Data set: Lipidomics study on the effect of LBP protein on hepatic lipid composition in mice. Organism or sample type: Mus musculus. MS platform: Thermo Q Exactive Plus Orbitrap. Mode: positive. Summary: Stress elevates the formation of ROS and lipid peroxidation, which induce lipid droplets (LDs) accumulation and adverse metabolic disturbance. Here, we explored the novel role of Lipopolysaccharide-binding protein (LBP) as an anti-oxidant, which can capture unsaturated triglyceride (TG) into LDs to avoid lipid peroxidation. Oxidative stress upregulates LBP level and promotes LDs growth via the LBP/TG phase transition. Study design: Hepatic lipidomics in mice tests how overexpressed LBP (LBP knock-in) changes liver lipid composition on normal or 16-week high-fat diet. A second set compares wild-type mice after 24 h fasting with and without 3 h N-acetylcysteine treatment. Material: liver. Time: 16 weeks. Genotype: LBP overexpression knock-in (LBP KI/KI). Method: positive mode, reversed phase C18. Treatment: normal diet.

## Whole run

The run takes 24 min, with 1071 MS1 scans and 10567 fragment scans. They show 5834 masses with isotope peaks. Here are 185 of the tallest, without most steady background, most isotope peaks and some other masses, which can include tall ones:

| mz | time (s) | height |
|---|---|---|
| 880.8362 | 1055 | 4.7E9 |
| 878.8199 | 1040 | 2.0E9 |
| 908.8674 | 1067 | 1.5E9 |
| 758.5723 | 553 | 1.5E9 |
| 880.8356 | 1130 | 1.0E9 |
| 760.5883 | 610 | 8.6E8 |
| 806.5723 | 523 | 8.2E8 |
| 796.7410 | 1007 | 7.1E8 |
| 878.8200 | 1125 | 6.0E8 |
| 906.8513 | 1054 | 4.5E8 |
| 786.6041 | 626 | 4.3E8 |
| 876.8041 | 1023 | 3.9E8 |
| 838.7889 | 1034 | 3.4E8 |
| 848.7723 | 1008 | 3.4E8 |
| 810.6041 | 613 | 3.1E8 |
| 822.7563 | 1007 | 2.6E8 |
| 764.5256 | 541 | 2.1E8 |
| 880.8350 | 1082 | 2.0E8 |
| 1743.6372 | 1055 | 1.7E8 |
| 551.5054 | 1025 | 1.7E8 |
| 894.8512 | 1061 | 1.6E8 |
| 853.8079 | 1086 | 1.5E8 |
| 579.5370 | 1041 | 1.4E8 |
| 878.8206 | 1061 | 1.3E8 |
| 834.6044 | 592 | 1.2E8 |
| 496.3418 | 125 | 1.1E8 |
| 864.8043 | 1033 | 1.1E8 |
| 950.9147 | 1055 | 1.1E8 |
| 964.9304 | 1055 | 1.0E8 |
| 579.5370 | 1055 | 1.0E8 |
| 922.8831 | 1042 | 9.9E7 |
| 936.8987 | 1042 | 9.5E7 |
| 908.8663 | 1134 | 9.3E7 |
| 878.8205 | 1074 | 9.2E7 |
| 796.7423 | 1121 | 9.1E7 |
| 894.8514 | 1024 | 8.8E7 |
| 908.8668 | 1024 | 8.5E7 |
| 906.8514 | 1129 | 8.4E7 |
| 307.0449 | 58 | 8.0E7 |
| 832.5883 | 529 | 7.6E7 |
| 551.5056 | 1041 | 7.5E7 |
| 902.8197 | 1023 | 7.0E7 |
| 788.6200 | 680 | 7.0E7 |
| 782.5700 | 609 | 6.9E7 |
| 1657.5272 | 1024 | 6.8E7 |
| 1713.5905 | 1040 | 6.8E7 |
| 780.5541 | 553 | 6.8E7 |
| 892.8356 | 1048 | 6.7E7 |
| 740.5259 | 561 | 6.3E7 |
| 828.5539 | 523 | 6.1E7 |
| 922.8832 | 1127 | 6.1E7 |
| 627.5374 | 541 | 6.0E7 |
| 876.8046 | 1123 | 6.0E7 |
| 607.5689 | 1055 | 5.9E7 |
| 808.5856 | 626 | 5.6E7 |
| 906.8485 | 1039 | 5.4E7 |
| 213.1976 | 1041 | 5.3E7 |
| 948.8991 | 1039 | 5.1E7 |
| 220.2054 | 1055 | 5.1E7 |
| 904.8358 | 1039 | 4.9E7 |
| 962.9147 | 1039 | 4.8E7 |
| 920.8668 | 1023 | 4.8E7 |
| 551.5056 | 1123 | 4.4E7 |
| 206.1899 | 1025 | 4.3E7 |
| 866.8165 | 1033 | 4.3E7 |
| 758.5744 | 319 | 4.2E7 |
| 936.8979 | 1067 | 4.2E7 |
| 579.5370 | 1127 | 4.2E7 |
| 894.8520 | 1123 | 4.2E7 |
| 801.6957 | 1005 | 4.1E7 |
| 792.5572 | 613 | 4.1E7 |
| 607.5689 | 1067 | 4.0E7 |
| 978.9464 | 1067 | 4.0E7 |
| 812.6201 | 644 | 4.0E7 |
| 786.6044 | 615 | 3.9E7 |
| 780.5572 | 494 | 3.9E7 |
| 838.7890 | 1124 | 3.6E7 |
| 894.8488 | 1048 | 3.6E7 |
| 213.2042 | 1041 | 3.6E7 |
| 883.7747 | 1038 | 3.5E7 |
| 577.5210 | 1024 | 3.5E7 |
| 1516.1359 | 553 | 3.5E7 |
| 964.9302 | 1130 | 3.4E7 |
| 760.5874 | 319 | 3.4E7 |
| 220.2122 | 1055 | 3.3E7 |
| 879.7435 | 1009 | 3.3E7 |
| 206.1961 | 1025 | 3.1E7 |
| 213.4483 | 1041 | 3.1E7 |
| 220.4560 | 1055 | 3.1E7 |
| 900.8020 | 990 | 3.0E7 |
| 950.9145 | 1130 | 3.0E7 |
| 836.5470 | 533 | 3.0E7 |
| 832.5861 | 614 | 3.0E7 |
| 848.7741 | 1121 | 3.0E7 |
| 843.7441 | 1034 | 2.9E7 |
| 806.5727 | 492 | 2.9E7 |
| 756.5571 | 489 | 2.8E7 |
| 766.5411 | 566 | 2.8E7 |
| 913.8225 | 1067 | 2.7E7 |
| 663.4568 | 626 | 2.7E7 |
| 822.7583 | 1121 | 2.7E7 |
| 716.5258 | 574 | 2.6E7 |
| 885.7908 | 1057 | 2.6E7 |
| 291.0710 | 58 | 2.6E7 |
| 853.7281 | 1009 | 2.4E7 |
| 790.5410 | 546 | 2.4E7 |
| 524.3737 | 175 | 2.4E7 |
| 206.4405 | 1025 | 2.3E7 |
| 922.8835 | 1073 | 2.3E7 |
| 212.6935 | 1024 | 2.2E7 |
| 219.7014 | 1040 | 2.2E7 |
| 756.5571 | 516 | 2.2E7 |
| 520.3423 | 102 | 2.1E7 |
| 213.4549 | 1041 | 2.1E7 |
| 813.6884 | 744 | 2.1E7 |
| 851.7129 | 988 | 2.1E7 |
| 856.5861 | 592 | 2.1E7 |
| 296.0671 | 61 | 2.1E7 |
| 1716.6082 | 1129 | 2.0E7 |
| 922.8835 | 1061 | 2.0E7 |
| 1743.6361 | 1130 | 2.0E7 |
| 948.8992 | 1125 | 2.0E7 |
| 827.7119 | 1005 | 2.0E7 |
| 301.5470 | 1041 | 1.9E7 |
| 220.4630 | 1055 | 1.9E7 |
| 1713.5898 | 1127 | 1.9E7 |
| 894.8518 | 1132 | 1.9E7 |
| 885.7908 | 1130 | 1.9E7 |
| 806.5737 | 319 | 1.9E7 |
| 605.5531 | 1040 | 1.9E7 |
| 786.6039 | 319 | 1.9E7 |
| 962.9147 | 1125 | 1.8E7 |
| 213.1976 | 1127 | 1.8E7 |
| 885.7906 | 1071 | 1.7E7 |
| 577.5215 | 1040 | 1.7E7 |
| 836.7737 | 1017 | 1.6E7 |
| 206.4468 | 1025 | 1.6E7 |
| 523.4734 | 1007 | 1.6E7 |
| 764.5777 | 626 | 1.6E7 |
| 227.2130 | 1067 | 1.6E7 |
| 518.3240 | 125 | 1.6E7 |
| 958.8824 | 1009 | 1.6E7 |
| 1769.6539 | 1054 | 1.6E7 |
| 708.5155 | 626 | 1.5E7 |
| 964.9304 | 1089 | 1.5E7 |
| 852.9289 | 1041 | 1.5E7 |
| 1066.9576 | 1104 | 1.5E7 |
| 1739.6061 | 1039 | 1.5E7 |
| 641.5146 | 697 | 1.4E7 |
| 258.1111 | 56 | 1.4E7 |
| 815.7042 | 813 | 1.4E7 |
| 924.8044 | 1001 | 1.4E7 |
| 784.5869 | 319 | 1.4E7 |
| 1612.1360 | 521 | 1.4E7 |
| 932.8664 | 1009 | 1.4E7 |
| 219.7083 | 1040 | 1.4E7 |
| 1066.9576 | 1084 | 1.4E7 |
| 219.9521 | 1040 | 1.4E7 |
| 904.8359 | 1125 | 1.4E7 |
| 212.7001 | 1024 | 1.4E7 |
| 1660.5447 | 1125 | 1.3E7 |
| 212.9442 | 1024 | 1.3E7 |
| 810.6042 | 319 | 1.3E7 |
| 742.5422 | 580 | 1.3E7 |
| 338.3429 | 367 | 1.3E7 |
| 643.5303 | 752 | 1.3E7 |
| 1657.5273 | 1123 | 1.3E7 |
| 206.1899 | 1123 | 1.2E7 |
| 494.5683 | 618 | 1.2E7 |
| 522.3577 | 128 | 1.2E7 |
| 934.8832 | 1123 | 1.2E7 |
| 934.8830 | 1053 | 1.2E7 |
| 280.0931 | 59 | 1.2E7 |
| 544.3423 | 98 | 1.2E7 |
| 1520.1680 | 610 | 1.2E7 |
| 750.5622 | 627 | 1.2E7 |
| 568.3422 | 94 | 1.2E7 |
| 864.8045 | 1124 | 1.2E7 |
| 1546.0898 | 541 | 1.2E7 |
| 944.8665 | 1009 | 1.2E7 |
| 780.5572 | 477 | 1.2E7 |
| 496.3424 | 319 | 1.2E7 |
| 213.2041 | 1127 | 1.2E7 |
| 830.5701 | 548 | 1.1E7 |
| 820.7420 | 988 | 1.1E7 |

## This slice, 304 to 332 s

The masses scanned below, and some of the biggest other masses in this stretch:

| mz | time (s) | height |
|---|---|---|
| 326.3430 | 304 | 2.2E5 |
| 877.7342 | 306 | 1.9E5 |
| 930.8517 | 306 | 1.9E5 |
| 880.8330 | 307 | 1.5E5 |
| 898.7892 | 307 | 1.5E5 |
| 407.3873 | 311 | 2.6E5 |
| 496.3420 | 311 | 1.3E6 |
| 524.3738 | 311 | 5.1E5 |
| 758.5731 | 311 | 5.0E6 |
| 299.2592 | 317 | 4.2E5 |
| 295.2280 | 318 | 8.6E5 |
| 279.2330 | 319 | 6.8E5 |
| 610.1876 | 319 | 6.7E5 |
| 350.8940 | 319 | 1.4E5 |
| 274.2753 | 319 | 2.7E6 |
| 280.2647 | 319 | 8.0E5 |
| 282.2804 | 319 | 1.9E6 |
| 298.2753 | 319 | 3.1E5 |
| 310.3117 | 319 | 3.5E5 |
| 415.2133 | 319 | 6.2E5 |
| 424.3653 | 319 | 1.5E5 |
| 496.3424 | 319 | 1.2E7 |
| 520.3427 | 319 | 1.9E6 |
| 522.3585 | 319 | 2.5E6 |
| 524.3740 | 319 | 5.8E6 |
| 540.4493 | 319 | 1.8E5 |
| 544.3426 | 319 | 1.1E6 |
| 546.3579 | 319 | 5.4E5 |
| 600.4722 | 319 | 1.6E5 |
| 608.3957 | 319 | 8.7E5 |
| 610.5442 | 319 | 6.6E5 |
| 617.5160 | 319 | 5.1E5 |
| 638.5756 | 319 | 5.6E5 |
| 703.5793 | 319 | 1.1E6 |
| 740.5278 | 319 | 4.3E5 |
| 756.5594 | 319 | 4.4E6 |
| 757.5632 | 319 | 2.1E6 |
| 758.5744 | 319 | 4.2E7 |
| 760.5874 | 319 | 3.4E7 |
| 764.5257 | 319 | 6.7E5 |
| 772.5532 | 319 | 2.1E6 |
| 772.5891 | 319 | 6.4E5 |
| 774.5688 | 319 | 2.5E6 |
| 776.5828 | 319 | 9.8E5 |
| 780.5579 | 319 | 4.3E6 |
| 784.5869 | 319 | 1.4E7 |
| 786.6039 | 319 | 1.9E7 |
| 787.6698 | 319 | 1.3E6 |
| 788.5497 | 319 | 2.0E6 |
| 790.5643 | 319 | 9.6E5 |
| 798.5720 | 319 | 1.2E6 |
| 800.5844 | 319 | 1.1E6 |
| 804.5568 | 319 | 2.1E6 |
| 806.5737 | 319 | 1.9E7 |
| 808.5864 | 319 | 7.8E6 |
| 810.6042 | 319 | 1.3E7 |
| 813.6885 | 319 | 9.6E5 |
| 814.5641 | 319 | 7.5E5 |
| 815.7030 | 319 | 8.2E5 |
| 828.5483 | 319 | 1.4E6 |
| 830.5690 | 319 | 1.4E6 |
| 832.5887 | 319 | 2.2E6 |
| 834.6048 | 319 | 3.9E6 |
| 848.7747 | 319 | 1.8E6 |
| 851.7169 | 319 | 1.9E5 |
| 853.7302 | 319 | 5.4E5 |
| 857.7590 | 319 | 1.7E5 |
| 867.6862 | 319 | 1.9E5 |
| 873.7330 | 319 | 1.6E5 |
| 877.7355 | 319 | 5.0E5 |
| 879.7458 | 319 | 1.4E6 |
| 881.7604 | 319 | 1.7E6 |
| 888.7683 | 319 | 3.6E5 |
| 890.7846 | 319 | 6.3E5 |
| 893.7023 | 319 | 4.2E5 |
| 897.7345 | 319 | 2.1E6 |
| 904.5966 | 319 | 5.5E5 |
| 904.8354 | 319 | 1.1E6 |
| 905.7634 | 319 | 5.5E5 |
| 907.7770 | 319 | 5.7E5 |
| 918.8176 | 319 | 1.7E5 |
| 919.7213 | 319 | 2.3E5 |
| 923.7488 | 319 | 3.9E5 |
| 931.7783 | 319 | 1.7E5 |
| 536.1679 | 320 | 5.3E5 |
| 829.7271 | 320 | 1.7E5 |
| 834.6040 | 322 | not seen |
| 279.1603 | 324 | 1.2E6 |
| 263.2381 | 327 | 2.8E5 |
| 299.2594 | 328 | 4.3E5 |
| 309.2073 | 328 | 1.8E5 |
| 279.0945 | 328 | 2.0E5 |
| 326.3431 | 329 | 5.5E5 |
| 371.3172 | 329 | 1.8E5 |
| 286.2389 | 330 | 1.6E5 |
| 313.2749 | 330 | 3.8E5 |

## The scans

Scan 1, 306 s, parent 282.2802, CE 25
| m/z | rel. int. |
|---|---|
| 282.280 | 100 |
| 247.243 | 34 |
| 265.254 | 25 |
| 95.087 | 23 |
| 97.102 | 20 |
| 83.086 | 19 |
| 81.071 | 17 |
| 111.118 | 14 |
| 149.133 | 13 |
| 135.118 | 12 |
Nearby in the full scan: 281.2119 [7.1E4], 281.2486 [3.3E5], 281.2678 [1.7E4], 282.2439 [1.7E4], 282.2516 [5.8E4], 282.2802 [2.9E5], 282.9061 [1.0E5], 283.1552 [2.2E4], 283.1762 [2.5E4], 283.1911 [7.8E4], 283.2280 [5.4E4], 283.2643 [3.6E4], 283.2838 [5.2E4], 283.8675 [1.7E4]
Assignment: Composition C18H36NO+; not identified further. Estimated probability 1.00.
Peak assignments: m/z 81.071 C6H9+; m/z 83.086 C6H11+; m/z 95.087 C7H11+; m/z 97.102 C7H13+; m/z 111.118 C8H15+; m/z 135.118 C10H15+; m/z 149.133 C11H17+; m/z 265.254 C18H33O+; m/z 282.280 precursor

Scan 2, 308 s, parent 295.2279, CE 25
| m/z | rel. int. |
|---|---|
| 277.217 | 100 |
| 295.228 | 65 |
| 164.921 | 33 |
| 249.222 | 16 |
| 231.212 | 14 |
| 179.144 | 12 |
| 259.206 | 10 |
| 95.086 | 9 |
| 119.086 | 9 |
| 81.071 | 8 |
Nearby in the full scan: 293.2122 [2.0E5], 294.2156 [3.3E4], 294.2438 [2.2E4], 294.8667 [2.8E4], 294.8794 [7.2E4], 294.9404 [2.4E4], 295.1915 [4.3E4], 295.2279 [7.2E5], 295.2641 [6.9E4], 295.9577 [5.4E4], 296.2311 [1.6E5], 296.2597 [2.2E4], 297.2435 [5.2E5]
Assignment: Composition C18H31O3+; not identified further.

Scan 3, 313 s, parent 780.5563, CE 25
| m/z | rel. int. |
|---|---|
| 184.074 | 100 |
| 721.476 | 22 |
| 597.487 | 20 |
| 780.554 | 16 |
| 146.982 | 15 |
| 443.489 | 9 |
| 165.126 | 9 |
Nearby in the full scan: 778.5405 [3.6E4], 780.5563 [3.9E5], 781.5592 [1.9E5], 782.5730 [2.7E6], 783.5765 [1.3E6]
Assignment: Ion formula probably C42H80NNaO8P+. Estimated probability 0.62.
Peak assignments: m/z 146.982 C2H5NaO4P+; m/z 165.126 C9H18NaO+; m/z 780.554 precursor

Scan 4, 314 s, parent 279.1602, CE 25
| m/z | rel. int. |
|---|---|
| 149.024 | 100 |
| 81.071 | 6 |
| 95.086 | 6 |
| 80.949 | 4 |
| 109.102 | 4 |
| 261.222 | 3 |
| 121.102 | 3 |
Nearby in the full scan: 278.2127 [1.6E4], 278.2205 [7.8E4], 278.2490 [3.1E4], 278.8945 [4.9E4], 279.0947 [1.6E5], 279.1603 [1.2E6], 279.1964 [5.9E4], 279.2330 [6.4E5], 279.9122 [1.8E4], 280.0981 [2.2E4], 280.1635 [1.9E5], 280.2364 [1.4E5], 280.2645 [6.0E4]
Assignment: Ion C16H23O4+, likely [M+H]+ of C16H22O4; structure open. Estimated probability 0.96.
Peak assignments: m/z 81.071 C6H9+; m/z 95.086 C7H11+; m/z 109.102 C8H13+; m/z 149.024 C8H5O3+

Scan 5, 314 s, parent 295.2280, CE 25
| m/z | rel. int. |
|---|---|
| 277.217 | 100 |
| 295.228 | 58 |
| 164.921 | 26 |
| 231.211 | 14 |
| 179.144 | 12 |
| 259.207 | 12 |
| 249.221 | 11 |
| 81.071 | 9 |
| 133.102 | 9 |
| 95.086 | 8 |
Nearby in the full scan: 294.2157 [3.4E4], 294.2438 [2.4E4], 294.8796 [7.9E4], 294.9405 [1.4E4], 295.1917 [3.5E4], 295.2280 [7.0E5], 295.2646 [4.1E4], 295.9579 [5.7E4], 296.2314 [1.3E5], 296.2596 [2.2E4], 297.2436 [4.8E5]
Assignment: Composition C18H31O3+; not identified further.

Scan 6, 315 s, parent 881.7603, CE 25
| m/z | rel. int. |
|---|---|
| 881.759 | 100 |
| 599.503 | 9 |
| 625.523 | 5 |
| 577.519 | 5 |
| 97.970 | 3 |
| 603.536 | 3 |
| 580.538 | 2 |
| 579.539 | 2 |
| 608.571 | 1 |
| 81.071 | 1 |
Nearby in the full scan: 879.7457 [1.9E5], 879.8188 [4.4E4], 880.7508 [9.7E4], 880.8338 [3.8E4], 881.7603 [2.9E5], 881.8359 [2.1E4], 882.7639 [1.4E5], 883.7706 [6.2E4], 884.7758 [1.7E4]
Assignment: Small ions: 81.071 C6H9+.

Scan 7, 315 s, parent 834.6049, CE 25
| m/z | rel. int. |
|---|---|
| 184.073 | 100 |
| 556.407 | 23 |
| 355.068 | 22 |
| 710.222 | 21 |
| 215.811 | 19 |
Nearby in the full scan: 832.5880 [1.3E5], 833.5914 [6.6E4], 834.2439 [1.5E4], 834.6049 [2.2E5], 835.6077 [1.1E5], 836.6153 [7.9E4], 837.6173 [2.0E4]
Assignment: Ion formula probably C48H85NO8P+.

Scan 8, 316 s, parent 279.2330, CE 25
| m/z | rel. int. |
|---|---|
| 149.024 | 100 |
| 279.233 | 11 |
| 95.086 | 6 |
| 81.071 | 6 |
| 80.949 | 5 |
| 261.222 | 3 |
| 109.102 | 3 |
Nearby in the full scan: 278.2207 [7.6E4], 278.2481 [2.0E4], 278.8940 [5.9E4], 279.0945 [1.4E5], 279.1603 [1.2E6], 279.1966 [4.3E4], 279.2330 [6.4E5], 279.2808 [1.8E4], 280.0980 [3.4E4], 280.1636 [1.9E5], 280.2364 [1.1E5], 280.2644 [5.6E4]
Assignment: Composition C18H31O2+; not identified further. Some main peaks are unassigned, so the spectrum may be mixed. The spectrum may be mixed.

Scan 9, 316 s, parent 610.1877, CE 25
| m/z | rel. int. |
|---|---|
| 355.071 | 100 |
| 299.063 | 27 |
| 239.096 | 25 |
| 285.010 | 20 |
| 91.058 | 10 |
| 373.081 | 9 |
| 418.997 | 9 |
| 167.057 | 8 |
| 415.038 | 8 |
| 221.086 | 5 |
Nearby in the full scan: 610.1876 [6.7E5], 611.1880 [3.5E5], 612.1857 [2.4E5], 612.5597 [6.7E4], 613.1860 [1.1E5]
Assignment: Reads as siloxane background ion. Estimated probability 0.95.

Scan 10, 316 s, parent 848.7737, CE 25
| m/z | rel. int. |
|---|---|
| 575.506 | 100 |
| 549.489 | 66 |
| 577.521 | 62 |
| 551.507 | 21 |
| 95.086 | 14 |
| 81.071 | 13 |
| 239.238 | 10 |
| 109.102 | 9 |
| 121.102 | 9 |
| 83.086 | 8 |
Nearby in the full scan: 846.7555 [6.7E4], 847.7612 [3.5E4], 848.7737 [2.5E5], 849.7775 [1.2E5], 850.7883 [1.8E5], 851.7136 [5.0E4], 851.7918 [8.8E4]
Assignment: Lipid: TG 50:2 (C53H98O6, [M+NH4]+). Only the total of carbons and double bonds is known.
Peak assignments: m/z 81.071 C6H9+; m/z 83.086 C6H11+; m/z 95.086 C7H11+; m/z 109.102 C8H13+; m/z 121.102 C9H13+; m/z 551.507 C35H67O4+

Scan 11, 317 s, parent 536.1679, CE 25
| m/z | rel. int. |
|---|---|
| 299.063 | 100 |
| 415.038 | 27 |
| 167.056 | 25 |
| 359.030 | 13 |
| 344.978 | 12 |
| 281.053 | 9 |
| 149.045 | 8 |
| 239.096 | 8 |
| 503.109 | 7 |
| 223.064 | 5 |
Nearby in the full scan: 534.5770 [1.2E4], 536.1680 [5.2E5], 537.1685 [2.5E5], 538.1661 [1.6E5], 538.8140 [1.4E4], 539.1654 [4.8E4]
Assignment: Reads as siloxane background ion. Estimated probability 0.95.

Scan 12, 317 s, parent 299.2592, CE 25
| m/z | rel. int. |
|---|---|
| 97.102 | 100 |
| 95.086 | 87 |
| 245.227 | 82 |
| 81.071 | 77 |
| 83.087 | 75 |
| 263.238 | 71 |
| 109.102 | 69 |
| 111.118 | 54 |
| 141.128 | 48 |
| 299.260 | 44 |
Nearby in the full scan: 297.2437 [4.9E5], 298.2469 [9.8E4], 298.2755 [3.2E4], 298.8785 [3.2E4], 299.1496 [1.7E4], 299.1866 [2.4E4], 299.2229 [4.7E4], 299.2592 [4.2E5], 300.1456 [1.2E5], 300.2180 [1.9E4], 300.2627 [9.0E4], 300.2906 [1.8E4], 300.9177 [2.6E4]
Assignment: Ion C18H35O3+, likely [M+H]+ of C18H34O3; structure open. Estimated probability 0.80.
Candidates for C18H34O3 [M+H]+, with the chance of each: FA 18:1+1O, CCCCCCCCC1OC1CCCCCCCC(=O)O, p=11%; 10-Oxooctadecanoic acid, CCCCCCCCC(=O)CCCCCCCCC(=O)O, p=5%; 12-Oxooctadecanoic acid, CCCCCCC(=O)CCCCCCCCCCC(=O)O, p=4%; something else, p=80%
Peak assignments: m/z 81.071 C6H9+; m/z 83.087 C6H11+; m/z 95.086 C7H11+; m/z 97.102 C7H13+; m/z 109.102 C8H13+; m/z 111.118 C8H15+; m/z 141.128 C9H17O+; m/z 299.260 precursor

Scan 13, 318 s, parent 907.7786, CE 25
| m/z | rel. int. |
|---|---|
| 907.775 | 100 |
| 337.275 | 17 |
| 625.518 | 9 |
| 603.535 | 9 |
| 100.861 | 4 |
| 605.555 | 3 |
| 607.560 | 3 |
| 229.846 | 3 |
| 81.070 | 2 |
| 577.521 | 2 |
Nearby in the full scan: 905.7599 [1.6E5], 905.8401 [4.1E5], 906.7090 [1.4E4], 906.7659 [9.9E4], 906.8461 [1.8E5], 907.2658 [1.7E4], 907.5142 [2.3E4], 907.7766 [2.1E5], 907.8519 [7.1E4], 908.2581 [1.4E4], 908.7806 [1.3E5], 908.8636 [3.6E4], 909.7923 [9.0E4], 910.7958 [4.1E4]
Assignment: Ion formula probably C57H104NaO6+.
Peak assignments: m/z 81.070 C6H9+; m/z 337.275 C19H38NaO3+; m/z 577.521 C35H70NaO4+; m/z 603.535 C37H72NaO4+; m/z 907.775 precursor

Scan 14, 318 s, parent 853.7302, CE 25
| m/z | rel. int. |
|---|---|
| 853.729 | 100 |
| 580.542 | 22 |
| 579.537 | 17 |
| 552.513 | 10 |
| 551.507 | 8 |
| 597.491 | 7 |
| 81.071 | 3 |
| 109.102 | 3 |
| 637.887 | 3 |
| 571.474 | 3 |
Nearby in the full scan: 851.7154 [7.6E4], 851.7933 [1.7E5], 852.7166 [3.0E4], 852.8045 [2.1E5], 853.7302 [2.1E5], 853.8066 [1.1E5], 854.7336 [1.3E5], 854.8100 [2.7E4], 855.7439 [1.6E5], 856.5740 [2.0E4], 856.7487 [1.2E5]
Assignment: Ion formula probably C53H98NaO6+. Estimated probability 0.73.
Peak assignments: m/z 81.071 C6H9+; m/z 109.102 C8H13+; m/z 571.474 C35H64NaO4+; m/z 579.537 C35H72NaO4+; m/z 597.491 C37H66NaO4+; m/z 853.729 precursor

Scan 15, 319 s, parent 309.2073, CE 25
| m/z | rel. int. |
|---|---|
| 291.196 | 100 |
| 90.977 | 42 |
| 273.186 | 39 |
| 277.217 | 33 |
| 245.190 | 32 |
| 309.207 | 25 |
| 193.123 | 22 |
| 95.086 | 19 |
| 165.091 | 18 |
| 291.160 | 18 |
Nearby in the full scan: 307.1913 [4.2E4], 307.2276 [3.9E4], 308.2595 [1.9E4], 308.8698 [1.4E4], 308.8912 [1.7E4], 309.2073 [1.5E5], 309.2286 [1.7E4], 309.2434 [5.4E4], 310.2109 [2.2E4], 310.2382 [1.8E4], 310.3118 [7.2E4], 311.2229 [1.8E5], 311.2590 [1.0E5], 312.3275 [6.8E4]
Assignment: Ion formula probably C18H29O4+. The call may need more than this one scan.

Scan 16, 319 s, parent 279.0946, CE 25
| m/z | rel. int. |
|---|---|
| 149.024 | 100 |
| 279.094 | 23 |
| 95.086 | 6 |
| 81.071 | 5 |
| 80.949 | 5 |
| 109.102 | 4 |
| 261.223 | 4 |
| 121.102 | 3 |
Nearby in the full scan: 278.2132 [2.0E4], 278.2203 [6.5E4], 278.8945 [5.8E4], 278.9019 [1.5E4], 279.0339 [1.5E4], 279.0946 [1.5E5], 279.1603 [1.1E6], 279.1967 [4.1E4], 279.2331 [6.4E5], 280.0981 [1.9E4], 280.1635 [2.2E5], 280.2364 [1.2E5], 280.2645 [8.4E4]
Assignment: Ion formula probably C18H16OP+. The call may need more than this one scan. Some main peaks are unassigned, so the spectrum may be mixed. The spectrum may be mixed.

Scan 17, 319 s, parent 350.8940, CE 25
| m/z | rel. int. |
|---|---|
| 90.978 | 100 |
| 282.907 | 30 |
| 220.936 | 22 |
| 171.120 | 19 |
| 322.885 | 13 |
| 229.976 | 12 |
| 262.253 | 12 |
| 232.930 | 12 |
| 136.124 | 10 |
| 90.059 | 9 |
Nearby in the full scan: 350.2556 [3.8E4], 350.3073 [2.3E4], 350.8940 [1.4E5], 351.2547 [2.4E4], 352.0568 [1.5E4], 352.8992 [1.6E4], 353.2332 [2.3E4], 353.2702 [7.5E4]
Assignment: Reads as inorganic or metal-containing ion. Estimated probability 0.80.

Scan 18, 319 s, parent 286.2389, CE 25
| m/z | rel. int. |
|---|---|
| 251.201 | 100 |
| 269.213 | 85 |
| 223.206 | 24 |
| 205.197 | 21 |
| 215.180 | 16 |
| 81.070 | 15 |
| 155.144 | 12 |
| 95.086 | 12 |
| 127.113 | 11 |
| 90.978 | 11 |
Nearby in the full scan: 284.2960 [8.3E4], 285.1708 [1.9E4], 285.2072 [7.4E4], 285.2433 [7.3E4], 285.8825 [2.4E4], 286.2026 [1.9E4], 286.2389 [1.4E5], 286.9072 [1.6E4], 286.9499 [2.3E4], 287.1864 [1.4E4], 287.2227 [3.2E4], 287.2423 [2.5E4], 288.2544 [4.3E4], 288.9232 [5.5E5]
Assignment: Ion C16H32NO3+, likely [M+NH4]+ of C16H28O3; structure open. Estimated probability 0.85.
Peak assignments: m/z 81.070 C6H9+; m/z 95.086 C7H11+; m/z 127.113 C8H15O+; m/z 155.144 C10H19O+; m/z 205.197 C15H25+; m/z 269.213 C16H29O3+

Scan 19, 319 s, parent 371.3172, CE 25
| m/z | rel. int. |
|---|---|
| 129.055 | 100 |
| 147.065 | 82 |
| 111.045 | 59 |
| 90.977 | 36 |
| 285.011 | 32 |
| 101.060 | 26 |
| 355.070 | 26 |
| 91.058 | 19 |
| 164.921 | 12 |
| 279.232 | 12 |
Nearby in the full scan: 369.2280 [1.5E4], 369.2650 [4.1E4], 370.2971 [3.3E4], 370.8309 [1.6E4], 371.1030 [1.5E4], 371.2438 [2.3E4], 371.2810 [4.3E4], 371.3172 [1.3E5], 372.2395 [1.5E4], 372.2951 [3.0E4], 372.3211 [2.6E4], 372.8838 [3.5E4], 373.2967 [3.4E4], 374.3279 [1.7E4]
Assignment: [M+H]+ of C22H42O4; best candidate, uncertain: Di(2-ethylhexyl) adipate, CCCCC(CC)COC(=O)CCCCC(=O)OCC(CC)CCCC. This scan alone may not settle the call. Estimated probability 0.66.
Candidates for C22H42O4 [M+H]+, with the chance of each: Di(2-ethylhexyl) adipate, CCCCC(CC)COC(=O)CCCCC(=O)OCC(CC)CCCC, p=66%; bis(2,2,4-trimethylpentyl) hexanedioate, CC(C)CC(C)(C)COC(=O)CCCCC(=O)OCC(C)(C)CC(C)C, p=4%; Dioctyl adipate, CCCCCCCCOC(=O)CCCCC(=O)OCCCCCCCC, p=3%; something else, p=27%
Peak assignments: m/z 101.060 C5H9O2+; m/z 111.045 C6H7O2+; m/z 129.055 C6H9O3+; m/z 147.065 C6H11O4+

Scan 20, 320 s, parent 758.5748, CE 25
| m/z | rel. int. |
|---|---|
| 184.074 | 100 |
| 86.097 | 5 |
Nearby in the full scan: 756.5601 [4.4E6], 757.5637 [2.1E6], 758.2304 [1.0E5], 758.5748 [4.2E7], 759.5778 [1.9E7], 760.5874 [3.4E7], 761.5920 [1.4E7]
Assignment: [M+H]+ of PC 34:2, C42H80NO8P. Estimated probability 0.99.
Peak assignments: m/z 86.097 C5H12N+; m/z 184.074 C5H15NO4P+

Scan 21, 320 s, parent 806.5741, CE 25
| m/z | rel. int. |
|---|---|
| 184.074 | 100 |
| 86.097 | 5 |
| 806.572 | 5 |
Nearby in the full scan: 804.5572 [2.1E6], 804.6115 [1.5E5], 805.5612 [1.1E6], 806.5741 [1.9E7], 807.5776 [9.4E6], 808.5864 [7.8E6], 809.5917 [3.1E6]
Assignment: [M+H]+ of PC 38:6, C46H80NO8P. Estimated probability 0.97.
Peak assignments: m/z 86.097 C5H12N+; m/z 184.074 C5H15NO4P+; m/z 806.572 precursor

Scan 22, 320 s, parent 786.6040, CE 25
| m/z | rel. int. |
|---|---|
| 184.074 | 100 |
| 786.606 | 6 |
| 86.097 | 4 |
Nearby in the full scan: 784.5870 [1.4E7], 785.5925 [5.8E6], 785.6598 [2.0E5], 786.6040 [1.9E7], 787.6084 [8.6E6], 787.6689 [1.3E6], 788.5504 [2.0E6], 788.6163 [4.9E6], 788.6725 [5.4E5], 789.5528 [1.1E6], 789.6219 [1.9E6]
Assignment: Composition C44H85NO8P+; not identified further. Estimated probability 1.00.
Peak assignments: m/z 184.074 C5H15NO4P+; m/z 786.606 precursor

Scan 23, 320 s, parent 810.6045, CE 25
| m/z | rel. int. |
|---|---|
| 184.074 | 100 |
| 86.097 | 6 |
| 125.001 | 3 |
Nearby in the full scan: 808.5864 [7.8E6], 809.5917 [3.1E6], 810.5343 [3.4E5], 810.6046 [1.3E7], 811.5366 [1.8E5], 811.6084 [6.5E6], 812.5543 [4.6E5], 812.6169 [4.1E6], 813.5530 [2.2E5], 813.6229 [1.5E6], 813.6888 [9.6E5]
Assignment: Ion C46H85NO8P+, likely [M+H]+ of C46H84NO8P; structure open. Estimated probability 0.93. Class: Glycerophospholipids.
Peak assignments: m/z 86.097 C5H12N+; m/z 184.074 C5H15NO4P+

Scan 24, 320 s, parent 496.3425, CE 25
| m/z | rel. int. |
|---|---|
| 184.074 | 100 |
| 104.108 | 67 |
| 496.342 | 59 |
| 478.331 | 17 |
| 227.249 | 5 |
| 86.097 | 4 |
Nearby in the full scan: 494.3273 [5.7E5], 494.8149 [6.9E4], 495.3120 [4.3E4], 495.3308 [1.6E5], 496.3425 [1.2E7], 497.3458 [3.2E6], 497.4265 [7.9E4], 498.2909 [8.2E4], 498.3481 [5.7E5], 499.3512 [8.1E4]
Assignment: LPC 16:0, C24H50NO7P, [M+H]+; lysophosphatidylcholine by its class-specific fragments. The spectrum gives chain length, not branching or attachment site.
Peak assignments: m/z 86.097 C5H12N+; m/z 104.108 C5H14NO+; m/z 184.074 C5H15NO4P+; m/z 496.342 precursor

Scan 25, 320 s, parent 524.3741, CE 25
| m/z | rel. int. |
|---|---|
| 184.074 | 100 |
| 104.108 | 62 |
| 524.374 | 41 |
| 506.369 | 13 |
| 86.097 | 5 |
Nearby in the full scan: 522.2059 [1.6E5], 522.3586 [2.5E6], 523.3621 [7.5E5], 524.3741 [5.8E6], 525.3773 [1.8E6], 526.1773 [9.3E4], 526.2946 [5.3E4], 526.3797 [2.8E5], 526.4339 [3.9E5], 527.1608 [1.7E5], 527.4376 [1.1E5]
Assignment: lysophosphatidylcholine; LPC 18:0; C26H54NO7P; [M+H]+. The spectrum gives chain length, not branching or attachment site.
Peak assignments: m/z 86.097 C5H12N+; m/z 104.108 C5H14NO+; m/z 184.074 C5H15NO4P+; m/z 524.374 precursor

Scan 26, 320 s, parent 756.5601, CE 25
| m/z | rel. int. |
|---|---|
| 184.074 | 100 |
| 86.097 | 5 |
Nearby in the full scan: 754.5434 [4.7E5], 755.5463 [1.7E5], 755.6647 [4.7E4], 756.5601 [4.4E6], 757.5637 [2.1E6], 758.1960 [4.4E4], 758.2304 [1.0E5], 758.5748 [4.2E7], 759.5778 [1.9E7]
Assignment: Ion C42H79NO8P+, likely [M+H]+ of C42H78NO8P; structure open. Estimated probability 0.95.
Peak assignments: m/z 86.097 C5H12N+; m/z 184.074 C5H15NO4P+

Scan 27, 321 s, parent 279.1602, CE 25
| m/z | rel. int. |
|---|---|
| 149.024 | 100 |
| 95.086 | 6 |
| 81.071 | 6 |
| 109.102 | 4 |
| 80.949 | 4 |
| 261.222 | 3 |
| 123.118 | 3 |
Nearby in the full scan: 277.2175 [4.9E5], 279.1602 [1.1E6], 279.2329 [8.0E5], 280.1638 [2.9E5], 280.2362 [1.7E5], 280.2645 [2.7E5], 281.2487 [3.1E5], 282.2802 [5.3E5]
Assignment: Ion C16H23O4+, likely [M+H]+ of C16H22O4; structure open. Estimated probability 0.94.
Peak assignments: m/z 81.071 C6H9+; m/z 95.086 C7H11+; m/z 109.102 C8H13+; m/z 149.024 C8H5O3+

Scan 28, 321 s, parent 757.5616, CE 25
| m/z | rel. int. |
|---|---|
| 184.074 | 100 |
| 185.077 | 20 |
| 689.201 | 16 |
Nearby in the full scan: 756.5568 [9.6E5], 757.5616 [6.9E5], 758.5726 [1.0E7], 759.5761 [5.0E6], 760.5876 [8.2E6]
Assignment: Likely the lipid PC 34:3 (C42H78NO8P, [M+H]+). What was isolated is the M+1 isotope of that ion. Estimated probability 0.88.

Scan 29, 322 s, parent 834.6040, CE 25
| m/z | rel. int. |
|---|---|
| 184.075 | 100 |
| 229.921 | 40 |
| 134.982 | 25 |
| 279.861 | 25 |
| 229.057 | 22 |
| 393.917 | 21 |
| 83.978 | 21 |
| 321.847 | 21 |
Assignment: Level 3: PC 40:6 | C48H84NO8P | [M+H]+.
Peak assignments: m/z 184.075 C5H15NO4P+

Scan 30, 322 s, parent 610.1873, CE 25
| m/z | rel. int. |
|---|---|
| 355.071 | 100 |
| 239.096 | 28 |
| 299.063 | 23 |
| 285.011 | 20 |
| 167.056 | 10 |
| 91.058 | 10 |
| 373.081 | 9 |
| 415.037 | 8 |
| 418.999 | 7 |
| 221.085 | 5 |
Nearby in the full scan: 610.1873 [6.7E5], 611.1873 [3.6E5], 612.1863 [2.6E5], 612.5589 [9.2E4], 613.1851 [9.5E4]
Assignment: Reads as siloxane background ion. Estimated probability 0.95.

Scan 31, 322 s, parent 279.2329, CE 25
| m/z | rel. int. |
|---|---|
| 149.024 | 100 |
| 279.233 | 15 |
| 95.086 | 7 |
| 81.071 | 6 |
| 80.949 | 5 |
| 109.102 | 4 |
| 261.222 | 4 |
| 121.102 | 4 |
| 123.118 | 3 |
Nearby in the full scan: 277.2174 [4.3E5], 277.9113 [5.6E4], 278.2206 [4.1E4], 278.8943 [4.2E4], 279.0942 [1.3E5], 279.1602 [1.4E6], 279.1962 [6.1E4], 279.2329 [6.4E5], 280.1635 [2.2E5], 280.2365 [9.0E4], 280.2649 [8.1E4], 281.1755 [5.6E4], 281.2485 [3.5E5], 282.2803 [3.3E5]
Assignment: Composition C18H31O2+; not identified further. Some main peaks are unassigned, so the spectrum may be mixed. The spectrum may be mixed.

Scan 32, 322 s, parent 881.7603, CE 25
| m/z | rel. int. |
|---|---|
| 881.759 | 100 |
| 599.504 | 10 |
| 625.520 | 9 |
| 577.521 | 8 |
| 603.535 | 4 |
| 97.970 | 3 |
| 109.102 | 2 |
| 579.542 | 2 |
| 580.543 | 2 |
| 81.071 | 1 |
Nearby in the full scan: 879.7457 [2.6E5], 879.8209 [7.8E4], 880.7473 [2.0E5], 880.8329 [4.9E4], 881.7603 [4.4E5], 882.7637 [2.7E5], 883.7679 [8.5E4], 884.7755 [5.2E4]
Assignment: Small ions: 109.102 C8H13+, 81.071 C6H9+.

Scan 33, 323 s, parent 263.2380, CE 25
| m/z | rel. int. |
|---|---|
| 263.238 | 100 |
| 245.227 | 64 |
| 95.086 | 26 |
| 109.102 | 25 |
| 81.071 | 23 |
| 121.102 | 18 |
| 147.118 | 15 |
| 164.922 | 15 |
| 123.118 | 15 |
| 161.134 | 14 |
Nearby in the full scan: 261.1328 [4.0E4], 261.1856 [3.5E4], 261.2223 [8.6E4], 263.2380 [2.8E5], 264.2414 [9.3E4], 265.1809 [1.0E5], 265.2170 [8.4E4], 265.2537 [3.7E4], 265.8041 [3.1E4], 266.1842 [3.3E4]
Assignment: Composition C18H31O+; not identified further. Estimated probability 1.00.
Peak assignments: m/z 81.071 C6H9+; m/z 95.086 C7H11+; m/z 109.102 C8H13+; m/z 121.102 C9H13+; m/z 123.118 C9H15+; m/z 147.118 C11H15+; m/z 161.134 C12H17+; m/z 263.238 precursor

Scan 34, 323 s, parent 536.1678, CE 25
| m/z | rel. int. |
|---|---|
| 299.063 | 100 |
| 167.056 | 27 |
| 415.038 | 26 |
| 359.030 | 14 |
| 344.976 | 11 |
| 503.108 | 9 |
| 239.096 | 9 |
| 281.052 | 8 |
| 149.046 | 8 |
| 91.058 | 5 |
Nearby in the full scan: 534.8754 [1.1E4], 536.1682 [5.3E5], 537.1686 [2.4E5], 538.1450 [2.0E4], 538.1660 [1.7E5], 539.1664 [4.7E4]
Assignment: Reads as siloxane background ion. Estimated probability 0.95.

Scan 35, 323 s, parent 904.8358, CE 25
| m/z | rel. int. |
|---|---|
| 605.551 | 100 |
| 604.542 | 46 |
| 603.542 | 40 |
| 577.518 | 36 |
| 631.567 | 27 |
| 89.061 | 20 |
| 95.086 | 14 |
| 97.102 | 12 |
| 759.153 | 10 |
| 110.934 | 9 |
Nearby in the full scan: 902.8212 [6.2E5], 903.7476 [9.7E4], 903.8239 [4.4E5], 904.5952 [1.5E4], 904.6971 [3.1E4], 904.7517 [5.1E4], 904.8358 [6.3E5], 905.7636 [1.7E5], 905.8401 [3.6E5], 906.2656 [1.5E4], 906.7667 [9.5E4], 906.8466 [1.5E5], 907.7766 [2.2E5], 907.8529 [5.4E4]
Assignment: Ion formula probably C57H110NO6+. The call may need more than this one scan.

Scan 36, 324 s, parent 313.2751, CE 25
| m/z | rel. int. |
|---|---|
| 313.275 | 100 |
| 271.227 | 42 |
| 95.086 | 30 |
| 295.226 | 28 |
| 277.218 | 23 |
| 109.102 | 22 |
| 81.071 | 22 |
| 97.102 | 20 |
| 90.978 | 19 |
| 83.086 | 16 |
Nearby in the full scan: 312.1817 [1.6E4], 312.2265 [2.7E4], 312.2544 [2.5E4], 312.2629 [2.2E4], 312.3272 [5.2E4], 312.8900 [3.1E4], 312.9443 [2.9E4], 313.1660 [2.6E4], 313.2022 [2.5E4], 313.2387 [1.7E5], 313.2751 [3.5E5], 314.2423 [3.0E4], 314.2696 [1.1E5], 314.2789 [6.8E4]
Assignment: Composition C19H37O3+; not identified further. Estimated probability 0.99.
Peak assignments: m/z 81.071 C6H9+; m/z 83.086 C6H11+; m/z 95.086 C7H11+; m/z 97.102 C7H13+; m/z 109.102 C8H13+; m/z 313.275 precursor

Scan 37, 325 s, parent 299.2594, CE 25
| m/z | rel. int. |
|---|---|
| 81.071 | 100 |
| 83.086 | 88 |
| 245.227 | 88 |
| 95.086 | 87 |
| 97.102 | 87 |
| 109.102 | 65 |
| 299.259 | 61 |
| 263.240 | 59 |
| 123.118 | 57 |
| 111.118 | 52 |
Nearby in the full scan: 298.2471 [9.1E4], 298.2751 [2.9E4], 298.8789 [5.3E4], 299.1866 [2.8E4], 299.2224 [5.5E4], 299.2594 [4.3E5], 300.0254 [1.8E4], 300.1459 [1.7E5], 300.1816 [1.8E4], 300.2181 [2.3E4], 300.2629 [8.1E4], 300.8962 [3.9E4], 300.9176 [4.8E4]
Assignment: Composition C18H35O3+; not identified further. Estimated probability 1.00.
Peak assignments: m/z 81.071 C6H9+; m/z 83.086 C6H11+; m/z 95.086 C7H11+; m/z 97.102 C7H13+; m/z 109.102 C8H13+; m/z 111.118 C8H15+; m/z 123.118 C9H15+; m/z 263.240 C18H31O+; m/z 299.259 precursor

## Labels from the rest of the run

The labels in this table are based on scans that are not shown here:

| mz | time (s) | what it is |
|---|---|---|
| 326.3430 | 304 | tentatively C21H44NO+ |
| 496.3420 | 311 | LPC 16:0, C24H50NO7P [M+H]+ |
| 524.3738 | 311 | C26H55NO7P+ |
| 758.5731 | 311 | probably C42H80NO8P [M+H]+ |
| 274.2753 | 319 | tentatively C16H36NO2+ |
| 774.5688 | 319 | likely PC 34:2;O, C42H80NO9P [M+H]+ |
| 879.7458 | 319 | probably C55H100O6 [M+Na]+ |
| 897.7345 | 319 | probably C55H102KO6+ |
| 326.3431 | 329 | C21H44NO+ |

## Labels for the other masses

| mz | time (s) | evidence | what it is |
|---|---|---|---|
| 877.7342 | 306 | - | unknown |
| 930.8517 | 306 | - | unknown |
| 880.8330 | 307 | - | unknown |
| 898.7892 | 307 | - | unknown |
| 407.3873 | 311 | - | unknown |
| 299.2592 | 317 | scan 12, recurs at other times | probably C18H34O3 [M+H]+ (perhaps background, or a peak's tail) |
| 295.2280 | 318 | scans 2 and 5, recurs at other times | probably C18H31O3+ (perhaps background, or a peak's tail) |
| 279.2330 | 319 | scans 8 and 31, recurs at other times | probably C18H31O2+ (the spectrum may be mixed) (perhaps background, or a peak's tail) |
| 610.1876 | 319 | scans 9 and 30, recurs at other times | probably a siloxane background ion (perhaps background, or a peak's tail) |
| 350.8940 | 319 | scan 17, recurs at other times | probably an inorganic or metal-containing ion (perhaps background, or a peak's tail) |
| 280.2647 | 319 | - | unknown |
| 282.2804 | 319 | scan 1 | C18H36NO+ |
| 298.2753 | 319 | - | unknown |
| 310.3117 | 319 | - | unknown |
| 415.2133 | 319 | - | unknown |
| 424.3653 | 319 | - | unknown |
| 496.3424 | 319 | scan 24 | LPC 16:0, C24H50NO7P [M+H]+ |
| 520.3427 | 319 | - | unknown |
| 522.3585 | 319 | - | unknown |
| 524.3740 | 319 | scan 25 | LPC 18:0, C26H54NO7P [M+H]+ |
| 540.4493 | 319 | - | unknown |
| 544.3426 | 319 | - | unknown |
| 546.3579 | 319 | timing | probably [M+Na]+ of the molecule that gives 524.3740 (LPC 18:0) |
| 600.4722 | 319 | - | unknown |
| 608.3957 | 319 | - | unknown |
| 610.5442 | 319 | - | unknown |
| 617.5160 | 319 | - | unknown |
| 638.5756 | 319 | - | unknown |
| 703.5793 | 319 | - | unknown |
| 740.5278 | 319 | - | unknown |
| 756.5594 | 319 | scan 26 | probably C42H78NO8P [M+H]+ |
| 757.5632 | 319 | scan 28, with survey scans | probably an isotope peak of 756.5594 |
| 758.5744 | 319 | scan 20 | PC 34:2, C42H80NO8P [M+H]+ |
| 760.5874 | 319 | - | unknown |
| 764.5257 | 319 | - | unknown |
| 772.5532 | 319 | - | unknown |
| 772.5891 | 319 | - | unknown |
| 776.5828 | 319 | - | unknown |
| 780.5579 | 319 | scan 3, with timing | probably [M+Na]+ of the molecule that gives 758.5744 (PC 34:2) |
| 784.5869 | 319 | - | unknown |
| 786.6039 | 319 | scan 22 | C44H85NO8P+ |
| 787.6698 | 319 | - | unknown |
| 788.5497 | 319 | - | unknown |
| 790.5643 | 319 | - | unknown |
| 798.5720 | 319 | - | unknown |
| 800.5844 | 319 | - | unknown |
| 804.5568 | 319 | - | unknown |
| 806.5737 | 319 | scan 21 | PC 38:6, C46H80NO8P [M+H]+ |
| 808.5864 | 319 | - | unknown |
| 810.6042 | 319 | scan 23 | probably C46H84NO8P [M+H]+ |
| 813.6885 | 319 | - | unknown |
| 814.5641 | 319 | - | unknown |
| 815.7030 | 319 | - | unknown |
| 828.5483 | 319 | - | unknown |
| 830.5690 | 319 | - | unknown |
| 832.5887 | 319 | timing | probably [M+Na]+ of the molecule that gives 810.6042 (C46H84NO8P) |
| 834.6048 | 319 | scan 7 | tentatively C48H85NO8P+ |
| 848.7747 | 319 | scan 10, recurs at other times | TG 50:2, C53H98O6 [M+NH4]+ (perhaps background, or a peak's tail) |
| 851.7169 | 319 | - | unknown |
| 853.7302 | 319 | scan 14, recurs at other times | tentatively C53H98NaO6+ (perhaps background, or a peak's tail) |
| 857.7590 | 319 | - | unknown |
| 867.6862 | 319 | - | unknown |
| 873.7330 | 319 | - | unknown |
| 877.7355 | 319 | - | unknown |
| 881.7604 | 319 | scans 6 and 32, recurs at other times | unknown (perhaps background, or a peak's tail) |
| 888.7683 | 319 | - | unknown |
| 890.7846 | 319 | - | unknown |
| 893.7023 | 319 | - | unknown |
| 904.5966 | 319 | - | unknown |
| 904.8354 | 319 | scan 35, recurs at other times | tentatively C57H110NO6+ (perhaps background, or a peak's tail) |
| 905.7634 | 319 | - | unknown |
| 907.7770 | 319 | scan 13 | tentatively C57H104NaO6+ |
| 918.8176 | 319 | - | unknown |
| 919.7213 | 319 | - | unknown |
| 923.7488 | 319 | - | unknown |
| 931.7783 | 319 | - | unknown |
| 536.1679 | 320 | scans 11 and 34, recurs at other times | probably a siloxane background ion (perhaps background, or a peak's tail) |
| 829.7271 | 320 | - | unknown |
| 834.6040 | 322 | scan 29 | PC 40:6, C48H84NO8P [M+H]+ (not in the survey scan, so doubtful) |
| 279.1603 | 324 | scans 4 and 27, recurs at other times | probably C16H22O4 [M+H]+ (perhaps background, or a peak's tail) |
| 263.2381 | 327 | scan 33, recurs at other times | C18H31O+ (perhaps background, or a peak's tail) |
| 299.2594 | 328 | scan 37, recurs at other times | C18H35O3+ (perhaps background, or a peak's tail) |
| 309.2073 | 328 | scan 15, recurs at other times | tentatively C18H29O4+ (perhaps background, or a peak's tail) |
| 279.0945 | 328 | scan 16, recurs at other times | tentatively C18H16OP+ (the spectrum may be mixed) (perhaps background, or a peak's tail) |
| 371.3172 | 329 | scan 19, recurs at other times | tentatively Di(2-ethylhexyl) adipate, C22H42O4 [M+H]+, usually a lab contaminant (perhaps background, or a peak's tail) |
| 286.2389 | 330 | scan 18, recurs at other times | probably C16H28O3 [M+NH4]+ (perhaps background, or a peak's tail) |
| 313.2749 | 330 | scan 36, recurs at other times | C19H37O3+ (perhaps background, or a peak's tail) |

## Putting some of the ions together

- At 319 s, 2 masses probably come from one molecule, PC 34:2 (C42H80NO8P): 758.5744 [M+H]+ and 780.5579 [M+Na]+.
- At 319 s, 2 masses probably come from one molecule, LPC 18:0 (C26H54NO7P): 524.3740 [M+H]+ and 546.3579 [M+Na]+.
- At 319 s, 2 masses probably come from one molecule, C46H84NO8P: 810.6042 [M+H]+ and 832.5887 [M+Na]+.